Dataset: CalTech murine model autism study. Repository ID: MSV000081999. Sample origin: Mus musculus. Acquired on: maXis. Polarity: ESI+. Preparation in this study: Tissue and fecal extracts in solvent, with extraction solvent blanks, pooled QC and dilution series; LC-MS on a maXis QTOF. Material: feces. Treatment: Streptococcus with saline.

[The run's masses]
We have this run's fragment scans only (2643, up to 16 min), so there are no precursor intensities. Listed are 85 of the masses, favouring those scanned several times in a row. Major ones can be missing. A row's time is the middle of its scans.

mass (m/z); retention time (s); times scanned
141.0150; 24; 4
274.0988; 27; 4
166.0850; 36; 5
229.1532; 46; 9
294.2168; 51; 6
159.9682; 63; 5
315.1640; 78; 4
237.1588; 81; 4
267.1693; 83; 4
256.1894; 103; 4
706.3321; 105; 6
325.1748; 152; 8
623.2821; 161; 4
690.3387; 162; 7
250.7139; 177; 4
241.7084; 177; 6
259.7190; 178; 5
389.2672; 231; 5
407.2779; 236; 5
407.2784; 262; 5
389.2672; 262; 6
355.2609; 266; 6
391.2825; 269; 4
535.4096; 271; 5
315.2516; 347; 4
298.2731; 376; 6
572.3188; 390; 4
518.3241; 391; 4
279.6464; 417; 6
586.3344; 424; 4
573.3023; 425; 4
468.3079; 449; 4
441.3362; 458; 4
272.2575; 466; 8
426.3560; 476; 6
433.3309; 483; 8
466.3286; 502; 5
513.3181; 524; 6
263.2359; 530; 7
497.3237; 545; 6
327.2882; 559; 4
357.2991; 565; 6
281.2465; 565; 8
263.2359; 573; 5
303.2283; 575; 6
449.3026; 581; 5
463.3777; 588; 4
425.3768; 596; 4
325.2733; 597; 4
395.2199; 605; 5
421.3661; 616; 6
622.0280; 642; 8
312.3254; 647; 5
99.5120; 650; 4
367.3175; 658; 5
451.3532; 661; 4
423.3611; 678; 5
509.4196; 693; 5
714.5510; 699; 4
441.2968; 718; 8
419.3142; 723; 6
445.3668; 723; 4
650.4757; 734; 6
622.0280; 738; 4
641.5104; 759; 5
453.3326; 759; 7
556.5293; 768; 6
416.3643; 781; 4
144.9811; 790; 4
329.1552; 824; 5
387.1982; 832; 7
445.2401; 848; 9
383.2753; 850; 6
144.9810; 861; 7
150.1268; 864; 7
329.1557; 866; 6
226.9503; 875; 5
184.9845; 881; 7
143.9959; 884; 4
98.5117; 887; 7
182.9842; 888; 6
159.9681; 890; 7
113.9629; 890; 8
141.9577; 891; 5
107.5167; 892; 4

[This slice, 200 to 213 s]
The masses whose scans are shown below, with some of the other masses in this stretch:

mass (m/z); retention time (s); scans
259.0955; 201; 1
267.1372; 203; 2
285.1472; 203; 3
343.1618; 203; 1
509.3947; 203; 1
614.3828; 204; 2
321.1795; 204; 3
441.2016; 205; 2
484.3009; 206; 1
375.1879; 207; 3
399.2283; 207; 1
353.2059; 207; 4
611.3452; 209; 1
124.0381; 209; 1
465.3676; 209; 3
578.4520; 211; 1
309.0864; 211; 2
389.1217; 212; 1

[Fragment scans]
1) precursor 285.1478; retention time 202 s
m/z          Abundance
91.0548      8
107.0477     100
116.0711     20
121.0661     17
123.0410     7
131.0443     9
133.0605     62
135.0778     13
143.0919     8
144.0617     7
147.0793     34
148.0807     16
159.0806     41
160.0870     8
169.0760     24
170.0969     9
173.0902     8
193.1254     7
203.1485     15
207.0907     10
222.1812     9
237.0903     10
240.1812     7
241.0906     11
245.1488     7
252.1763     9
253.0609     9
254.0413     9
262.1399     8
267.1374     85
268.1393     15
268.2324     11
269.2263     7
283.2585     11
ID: Ion formula C18H21O3+; adduct and structure open.
Peak formulas, by exact mass: 107.0477 C7H7O+ loss of C11H14O2; 147.0793 C10H11O+ loss of C8H10O2; 159.0806 C11H11O+ loss of C7H10O2; 237.0903 C16H13O2+; 267.1374 C18H19O2+ loss of H2O

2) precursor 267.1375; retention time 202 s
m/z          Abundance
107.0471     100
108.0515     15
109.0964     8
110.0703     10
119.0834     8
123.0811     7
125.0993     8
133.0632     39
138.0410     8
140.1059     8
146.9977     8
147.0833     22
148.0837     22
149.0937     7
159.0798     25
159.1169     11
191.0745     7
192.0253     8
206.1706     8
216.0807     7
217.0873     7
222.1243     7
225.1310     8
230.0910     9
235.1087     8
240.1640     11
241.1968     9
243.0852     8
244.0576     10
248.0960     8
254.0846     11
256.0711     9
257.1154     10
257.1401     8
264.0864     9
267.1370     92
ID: Tentative composition C18H19O2+. Some main peaks are unassigned, so the spectrum may be mixed.

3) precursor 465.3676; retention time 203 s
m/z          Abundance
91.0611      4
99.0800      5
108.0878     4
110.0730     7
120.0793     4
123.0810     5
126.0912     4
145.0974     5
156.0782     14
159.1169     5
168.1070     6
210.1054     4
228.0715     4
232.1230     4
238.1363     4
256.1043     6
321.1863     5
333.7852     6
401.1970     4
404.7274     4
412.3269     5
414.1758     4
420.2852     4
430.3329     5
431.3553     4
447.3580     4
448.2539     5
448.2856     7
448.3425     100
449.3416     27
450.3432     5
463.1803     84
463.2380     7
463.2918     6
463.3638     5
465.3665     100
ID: C27H49N2O4+; most likely C27H48N2O4 as [M+H]+. No structure assigned. Likely class: Steroids and steroid derivatives. This scan alone may not settle the call.
Peak formulas, by exact mass: 99.0800 C6H11O+; 159.1169 C12H15+; 447.3580 C27H47N2O3+ loss of H2O; 448.3425 C27H46NO4+ loss of NH3; 465.3665 C27H49N2O4+ (precursor)
Chance of each structure for C27H48N2O4 [M+H]+: CC(CCC(=O)NCCCN)C1CCC2C3C(O)C(O)C4CC(O)CCC4(C)C3CCC12C (in silico) 11%; CC(CCC(=O)NCCCN)C1C(O)CC2C3C(O)CC4CC(O)CCC4(C)C3CCC21C (in silico) 3%; not listed 86%

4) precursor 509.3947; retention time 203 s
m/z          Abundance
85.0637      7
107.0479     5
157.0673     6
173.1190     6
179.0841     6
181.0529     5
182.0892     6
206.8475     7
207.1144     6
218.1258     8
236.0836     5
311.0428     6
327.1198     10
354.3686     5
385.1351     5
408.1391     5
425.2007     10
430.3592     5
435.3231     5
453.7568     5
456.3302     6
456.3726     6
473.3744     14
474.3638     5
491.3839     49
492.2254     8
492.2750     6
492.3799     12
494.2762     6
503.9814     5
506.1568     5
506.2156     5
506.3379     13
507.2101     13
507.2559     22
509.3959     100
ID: Neutral losses: H2O to 491.3839, 2 H2O to 473.3744.

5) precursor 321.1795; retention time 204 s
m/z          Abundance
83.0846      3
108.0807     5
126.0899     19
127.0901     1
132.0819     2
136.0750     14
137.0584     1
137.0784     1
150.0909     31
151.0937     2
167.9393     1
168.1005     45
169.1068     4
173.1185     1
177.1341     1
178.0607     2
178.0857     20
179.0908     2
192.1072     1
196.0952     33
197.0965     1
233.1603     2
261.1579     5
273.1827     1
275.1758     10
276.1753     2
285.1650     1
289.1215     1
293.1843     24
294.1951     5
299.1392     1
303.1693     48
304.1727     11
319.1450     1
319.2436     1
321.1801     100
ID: C17H25N2O4+; most likely C17H24N2O4 as [M+H]+. No structure assigned.
Peak formulas, by exact mass: 83.0846 C6H11+; 108.0807 C7H10N+; 126.0899 C7H12NO+ loss of C10H13NO3; 136.0750 C8H10NO+ loss of C9H15NO3; 150.0909 C9H12NO+ loss of C8H13NO3; 168.1005 C9H14NO2+ loss of C8H11NO2; 178.0857 C10H12NO2+ loss of C7H13NO2; 196.0952 C10H14NO3+ loss of C7H11NO; 261.1579 C15H21N2O2+ loss of C2H4O2; 293.1843 C16H25N2O3+ loss of CO; 303.1693 C17H23N2O3+ loss of H2O; 321.1801 C17H25N2O4+ (precursor)

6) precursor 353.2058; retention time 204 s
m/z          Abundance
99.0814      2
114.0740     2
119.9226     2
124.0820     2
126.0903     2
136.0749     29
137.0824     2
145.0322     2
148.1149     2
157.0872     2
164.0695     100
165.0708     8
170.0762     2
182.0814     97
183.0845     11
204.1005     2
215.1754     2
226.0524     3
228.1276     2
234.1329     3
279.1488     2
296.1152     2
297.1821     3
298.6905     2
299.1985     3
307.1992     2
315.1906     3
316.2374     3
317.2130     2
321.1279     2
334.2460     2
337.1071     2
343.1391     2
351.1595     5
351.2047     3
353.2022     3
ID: Tentative composition C18H29N2O5+. This scan alone may not settle the call.
Peak formulas, by exact mass: 136.0749 C8H10NO+; 164.0695 C9H10NO2+ loss of C9H19NO3; 353.2022 C18H29N2O5+ (precursor)
Chance of each structure for C18H28N2O5 [M+H]+: CC(C)(C)OC(=O)NC(C=CC(=O)OC1CCC1)CC1CCNC1=O 10%; not listed 90%

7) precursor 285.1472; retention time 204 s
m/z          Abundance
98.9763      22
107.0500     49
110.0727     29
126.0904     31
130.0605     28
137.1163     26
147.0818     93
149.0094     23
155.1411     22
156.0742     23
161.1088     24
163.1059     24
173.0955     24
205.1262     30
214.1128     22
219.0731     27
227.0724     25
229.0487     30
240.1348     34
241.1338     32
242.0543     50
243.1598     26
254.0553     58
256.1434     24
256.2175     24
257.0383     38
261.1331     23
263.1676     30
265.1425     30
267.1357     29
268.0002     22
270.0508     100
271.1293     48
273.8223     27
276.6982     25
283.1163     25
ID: Ion formula C18H21O3+; adduct and structure open. This scan alone may not settle the call.

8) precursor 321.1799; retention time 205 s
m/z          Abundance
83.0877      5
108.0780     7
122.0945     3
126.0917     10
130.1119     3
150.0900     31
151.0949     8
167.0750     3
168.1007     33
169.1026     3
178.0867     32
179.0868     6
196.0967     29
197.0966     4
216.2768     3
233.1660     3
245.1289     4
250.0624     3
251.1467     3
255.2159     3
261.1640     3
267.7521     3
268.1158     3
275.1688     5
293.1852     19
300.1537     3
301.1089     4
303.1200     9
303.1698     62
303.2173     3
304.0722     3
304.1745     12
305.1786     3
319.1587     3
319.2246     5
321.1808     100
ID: C17H25N2O4+; most likely C17H24N2O4 as [M+H]+. No structure assigned.
Peak formulas, by exact mass: 126.0917 C7H12NO+ loss of C10H13NO3; 150.0900 C9H12NO+ loss of C8H13NO3; 168.1007 C9H14NO2+ loss of C8H11NO2; 196.0967 C10H14NO3+ loss of C7H11NO; 293.1852 C16H25N2O3+ loss of CO; 303.1698 C17H23N2O3+ loss of H2O; 321.1808 C17H25N2O4+ (precursor)

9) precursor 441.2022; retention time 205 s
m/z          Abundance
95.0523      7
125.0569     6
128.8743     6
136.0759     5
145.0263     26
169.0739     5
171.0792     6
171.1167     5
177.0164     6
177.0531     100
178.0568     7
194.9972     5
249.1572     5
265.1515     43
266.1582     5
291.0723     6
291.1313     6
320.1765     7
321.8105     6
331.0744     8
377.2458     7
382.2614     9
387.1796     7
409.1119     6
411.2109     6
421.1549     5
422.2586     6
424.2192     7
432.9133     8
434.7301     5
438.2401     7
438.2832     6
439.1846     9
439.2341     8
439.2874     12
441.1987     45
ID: Likely Diferuloyl putrescine, COc1cc(C=CC(=O)NCCCCNC(=O)C=Cc2ccc(O)c(OC)c2)ccc1O or a close isomer (C24H28N2O6, [M+H]+).
Peak formulas, by exact mass: 136.0759 C8H10NO+; 171.0792 C12H11O+; 171.1167 C13H15+; 177.0164 C9H5O4+; 177.0531 C10H9O3+; 249.1572 C14H21N2O2+ loss of C10H8O4; 291.1313 C15H19N2O4+ loss of C9H10O2; 387.1796 C22H27O6+ loss of C2H2N2; 441.1987 C24H29N2O6+ (precursor)
Chance of each structure for C24H28N2O6 [M+H]+: Diferuloyl putrescine, COc1cc(C=CC(=O)NCCCCNC(=O)C=Cc2ccc(O)c(OC)c2)ccc1O 43%; COc1ccc(C=CC(=O)NCCCCNC(=O)C=Cc2ccc(OC)c(O)c2)cc1O 8%; not listed 49%

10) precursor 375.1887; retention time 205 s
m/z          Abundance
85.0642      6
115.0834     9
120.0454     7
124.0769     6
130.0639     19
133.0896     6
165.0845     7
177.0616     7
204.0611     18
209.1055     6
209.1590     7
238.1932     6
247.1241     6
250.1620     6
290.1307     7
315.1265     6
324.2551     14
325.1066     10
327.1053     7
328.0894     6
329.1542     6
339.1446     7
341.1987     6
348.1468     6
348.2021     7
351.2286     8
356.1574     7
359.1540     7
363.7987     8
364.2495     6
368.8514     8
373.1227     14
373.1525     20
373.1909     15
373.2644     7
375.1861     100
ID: Tentative composition C18H28N2NaO5+. Another ion of the same compound would help confirm this.

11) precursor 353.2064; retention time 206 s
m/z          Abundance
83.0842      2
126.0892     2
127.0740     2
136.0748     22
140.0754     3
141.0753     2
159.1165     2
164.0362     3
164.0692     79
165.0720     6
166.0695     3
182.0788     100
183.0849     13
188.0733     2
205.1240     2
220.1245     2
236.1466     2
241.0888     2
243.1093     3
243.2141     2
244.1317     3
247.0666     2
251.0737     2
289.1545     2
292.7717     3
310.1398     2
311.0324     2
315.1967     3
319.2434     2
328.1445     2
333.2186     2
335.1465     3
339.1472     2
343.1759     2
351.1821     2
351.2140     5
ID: Tentative composition C18H29N2O5+. This scan alone may not settle the call. Some main peaks are unassigned, so the spectrum may be mixed.

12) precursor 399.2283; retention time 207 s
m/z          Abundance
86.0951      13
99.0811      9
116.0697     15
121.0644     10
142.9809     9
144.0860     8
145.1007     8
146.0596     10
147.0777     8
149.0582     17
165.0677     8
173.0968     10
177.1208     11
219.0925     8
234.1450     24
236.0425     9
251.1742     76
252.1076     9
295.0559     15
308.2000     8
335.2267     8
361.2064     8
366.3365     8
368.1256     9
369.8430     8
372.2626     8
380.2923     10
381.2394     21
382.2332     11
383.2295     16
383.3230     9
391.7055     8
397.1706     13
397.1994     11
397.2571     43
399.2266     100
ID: Fragments with one fitting formula: 145.1007 C11H13+, 121.0644 C8H9O+, 116.0697 C5H10NO2+, 86.0951 C5H12N+.

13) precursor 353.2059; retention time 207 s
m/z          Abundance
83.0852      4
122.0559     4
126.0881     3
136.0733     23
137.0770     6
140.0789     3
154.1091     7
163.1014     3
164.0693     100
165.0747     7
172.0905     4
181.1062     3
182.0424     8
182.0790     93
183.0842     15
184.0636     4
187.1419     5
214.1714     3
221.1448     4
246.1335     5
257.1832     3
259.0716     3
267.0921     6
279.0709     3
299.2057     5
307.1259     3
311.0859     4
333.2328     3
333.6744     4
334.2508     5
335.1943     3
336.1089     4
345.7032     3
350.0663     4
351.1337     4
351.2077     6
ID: Tentative composition C18H29N2O5+. This scan alone may not settle the call.
Peak formulas, by exact mass: 83.0852 C6H11+; 164.0693 C9H10NO2+ loss of C9H19NO3; 246.1335 C11H20NO5+ loss of C7H9N

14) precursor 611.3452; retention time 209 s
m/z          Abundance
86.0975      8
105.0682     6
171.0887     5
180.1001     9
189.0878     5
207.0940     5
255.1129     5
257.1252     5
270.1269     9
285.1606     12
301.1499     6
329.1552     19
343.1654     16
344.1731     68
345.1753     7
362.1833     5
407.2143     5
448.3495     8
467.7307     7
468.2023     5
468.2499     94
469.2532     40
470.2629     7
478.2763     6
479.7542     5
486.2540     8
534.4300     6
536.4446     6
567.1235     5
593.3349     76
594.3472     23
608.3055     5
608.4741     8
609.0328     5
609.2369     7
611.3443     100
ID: C33H47N4O7+; most likely C33H46N4O7 as [M+H]+. No structure assigned. This scan alone may not settle the call.
Peak formulas, by exact mass: 180.1001 C10H14NO2+; 255.1129 C15H15N2O2+; 285.1606 C22H21+; 301.1499 C12H21N4O5+; 329.1552 C14H23N3O6+•; 343.1654 C19H23N2O4+; 344.1731 C22H22N3O+; 362.1833 C22H24N3O2+; 407.2143 C21H31N2O6+; 468.2499 C31H34NO3+; 470.2629 C26H36N3O5+ loss of C7H11NO2; 478.2763 C26H40NO7+ loss of C7H7N3; 611.3443 C33H47N4O7+ (precursor)

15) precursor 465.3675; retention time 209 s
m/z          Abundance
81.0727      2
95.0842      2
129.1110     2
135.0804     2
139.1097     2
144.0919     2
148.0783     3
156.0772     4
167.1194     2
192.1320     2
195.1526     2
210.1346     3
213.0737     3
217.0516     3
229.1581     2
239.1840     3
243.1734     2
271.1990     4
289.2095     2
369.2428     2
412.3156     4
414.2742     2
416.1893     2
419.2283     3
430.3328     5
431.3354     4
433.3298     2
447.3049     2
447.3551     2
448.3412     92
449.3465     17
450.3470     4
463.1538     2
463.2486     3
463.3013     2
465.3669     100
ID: C27H49N2O4+; most likely C27H48N2O4 as [M+H]+. No structure assigned. Likely class: Steroids and steroid derivatives.
Peak formulas, by exact mass: 271.1990 C14H27N2O3+ loss of C13H22O; 448.3412 C27H46NO4+ loss of NH3; 465.3669 C27H49N2O4+ (precursor)
Chance of each structure for C27H48N2O4 [M+H]+: CC(CCC(=O)NCCCN)C1CCC2C3C(O)C(O)C4CC(O)CCC4(C)C3CCC12C (in silico) 15%; CC(CCC(=O)NCCCN)C1C(O)CC2C3C(O)CC4CC(O)CCC4(C)C3CCC21C (in silico) 4%; not listed 81%

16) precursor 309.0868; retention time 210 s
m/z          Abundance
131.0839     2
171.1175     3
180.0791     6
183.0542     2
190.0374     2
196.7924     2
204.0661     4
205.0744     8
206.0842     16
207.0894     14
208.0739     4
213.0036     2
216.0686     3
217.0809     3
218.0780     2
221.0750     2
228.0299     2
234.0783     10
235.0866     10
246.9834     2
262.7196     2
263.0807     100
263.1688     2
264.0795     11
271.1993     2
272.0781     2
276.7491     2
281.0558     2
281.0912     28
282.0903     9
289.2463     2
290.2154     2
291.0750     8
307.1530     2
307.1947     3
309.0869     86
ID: [M+H]+ of C17H12N2O4, probably Flazin, O=C(O)c1cc2c([nH]c3ccccc32)c(-c2ccc(CO)o2)n1.
Peak formulas, by exact mass: 180.0791 C13H10N+ loss of C4H3NO4; 205.0744 C14H9N2+ loss of C3H4O4; 234.0783 C15H10N2O+•; 235.0866 C15H11N2O+ loss of C2H2O3; 263.0807 C16H11N2O2+ loss of CH2O2; 281.0912 C16H13N2O3+ loss of CO; 291.0750 C17H11N2O3+ loss of H2O; 309.0869 C17H13N2O4+ (precursor)
Chance of each structure for C17H12N2O4 [M+H]+: Flazin, O=C(O)c1cc2c([nH]c3ccccc32)c(-c2ccc(CO)o2)n1 80%; not listed 20%

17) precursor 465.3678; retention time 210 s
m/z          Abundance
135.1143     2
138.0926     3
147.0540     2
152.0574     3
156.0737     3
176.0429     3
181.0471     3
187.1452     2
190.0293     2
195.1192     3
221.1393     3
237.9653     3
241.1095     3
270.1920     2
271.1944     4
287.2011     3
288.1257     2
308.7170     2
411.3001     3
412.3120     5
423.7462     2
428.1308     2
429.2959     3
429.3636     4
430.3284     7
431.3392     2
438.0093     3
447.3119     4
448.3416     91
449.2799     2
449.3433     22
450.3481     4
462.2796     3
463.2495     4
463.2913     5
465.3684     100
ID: Tentative composition C27H49N2O4+. This scan alone may not settle the call.
Peak formulas, by exact mass: 430.3284 C27H44NO3+ loss of H2O + NH3; 448.3416 C27H46NO4+ loss of NH3; 465.3684 C27H49N2O4+ (precursor)

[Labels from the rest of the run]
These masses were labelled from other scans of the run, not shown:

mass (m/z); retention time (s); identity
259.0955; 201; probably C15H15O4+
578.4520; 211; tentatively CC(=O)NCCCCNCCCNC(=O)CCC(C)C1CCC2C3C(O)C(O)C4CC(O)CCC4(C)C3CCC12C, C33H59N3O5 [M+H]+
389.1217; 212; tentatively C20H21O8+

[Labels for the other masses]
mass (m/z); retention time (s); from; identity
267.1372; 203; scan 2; tentatively C18H19O2+ (the spectrum may be mixed)
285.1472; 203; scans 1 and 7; C18H21O3+
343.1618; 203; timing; probably [M+Na]+ of the molecule that gives 321.1795 (C17H24N2O4)
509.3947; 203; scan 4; no label
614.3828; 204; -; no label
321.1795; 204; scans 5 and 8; probably C17H24N2O4 [M+H]+
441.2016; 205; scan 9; likely Diferuloyl putrescine or an isomer, C24H28N2O6 [M+H]+
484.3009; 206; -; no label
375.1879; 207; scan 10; tentatively C18H28N2NaO5+
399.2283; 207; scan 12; no label
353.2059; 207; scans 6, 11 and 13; tentatively C18H29N2O5+
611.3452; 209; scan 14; probably C33H46N4O7 [M+H]+
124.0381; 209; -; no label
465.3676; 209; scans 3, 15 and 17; probably C27H48N2O4 [M+H]+
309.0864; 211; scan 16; likely Flazin, C17H12N2O4 [M+H]+

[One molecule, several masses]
- At 204 s, 2 masses probably come from one molecule, C17H24N2O4: 321.1795 [M+H]+ and 343.1618 [M+Na]+.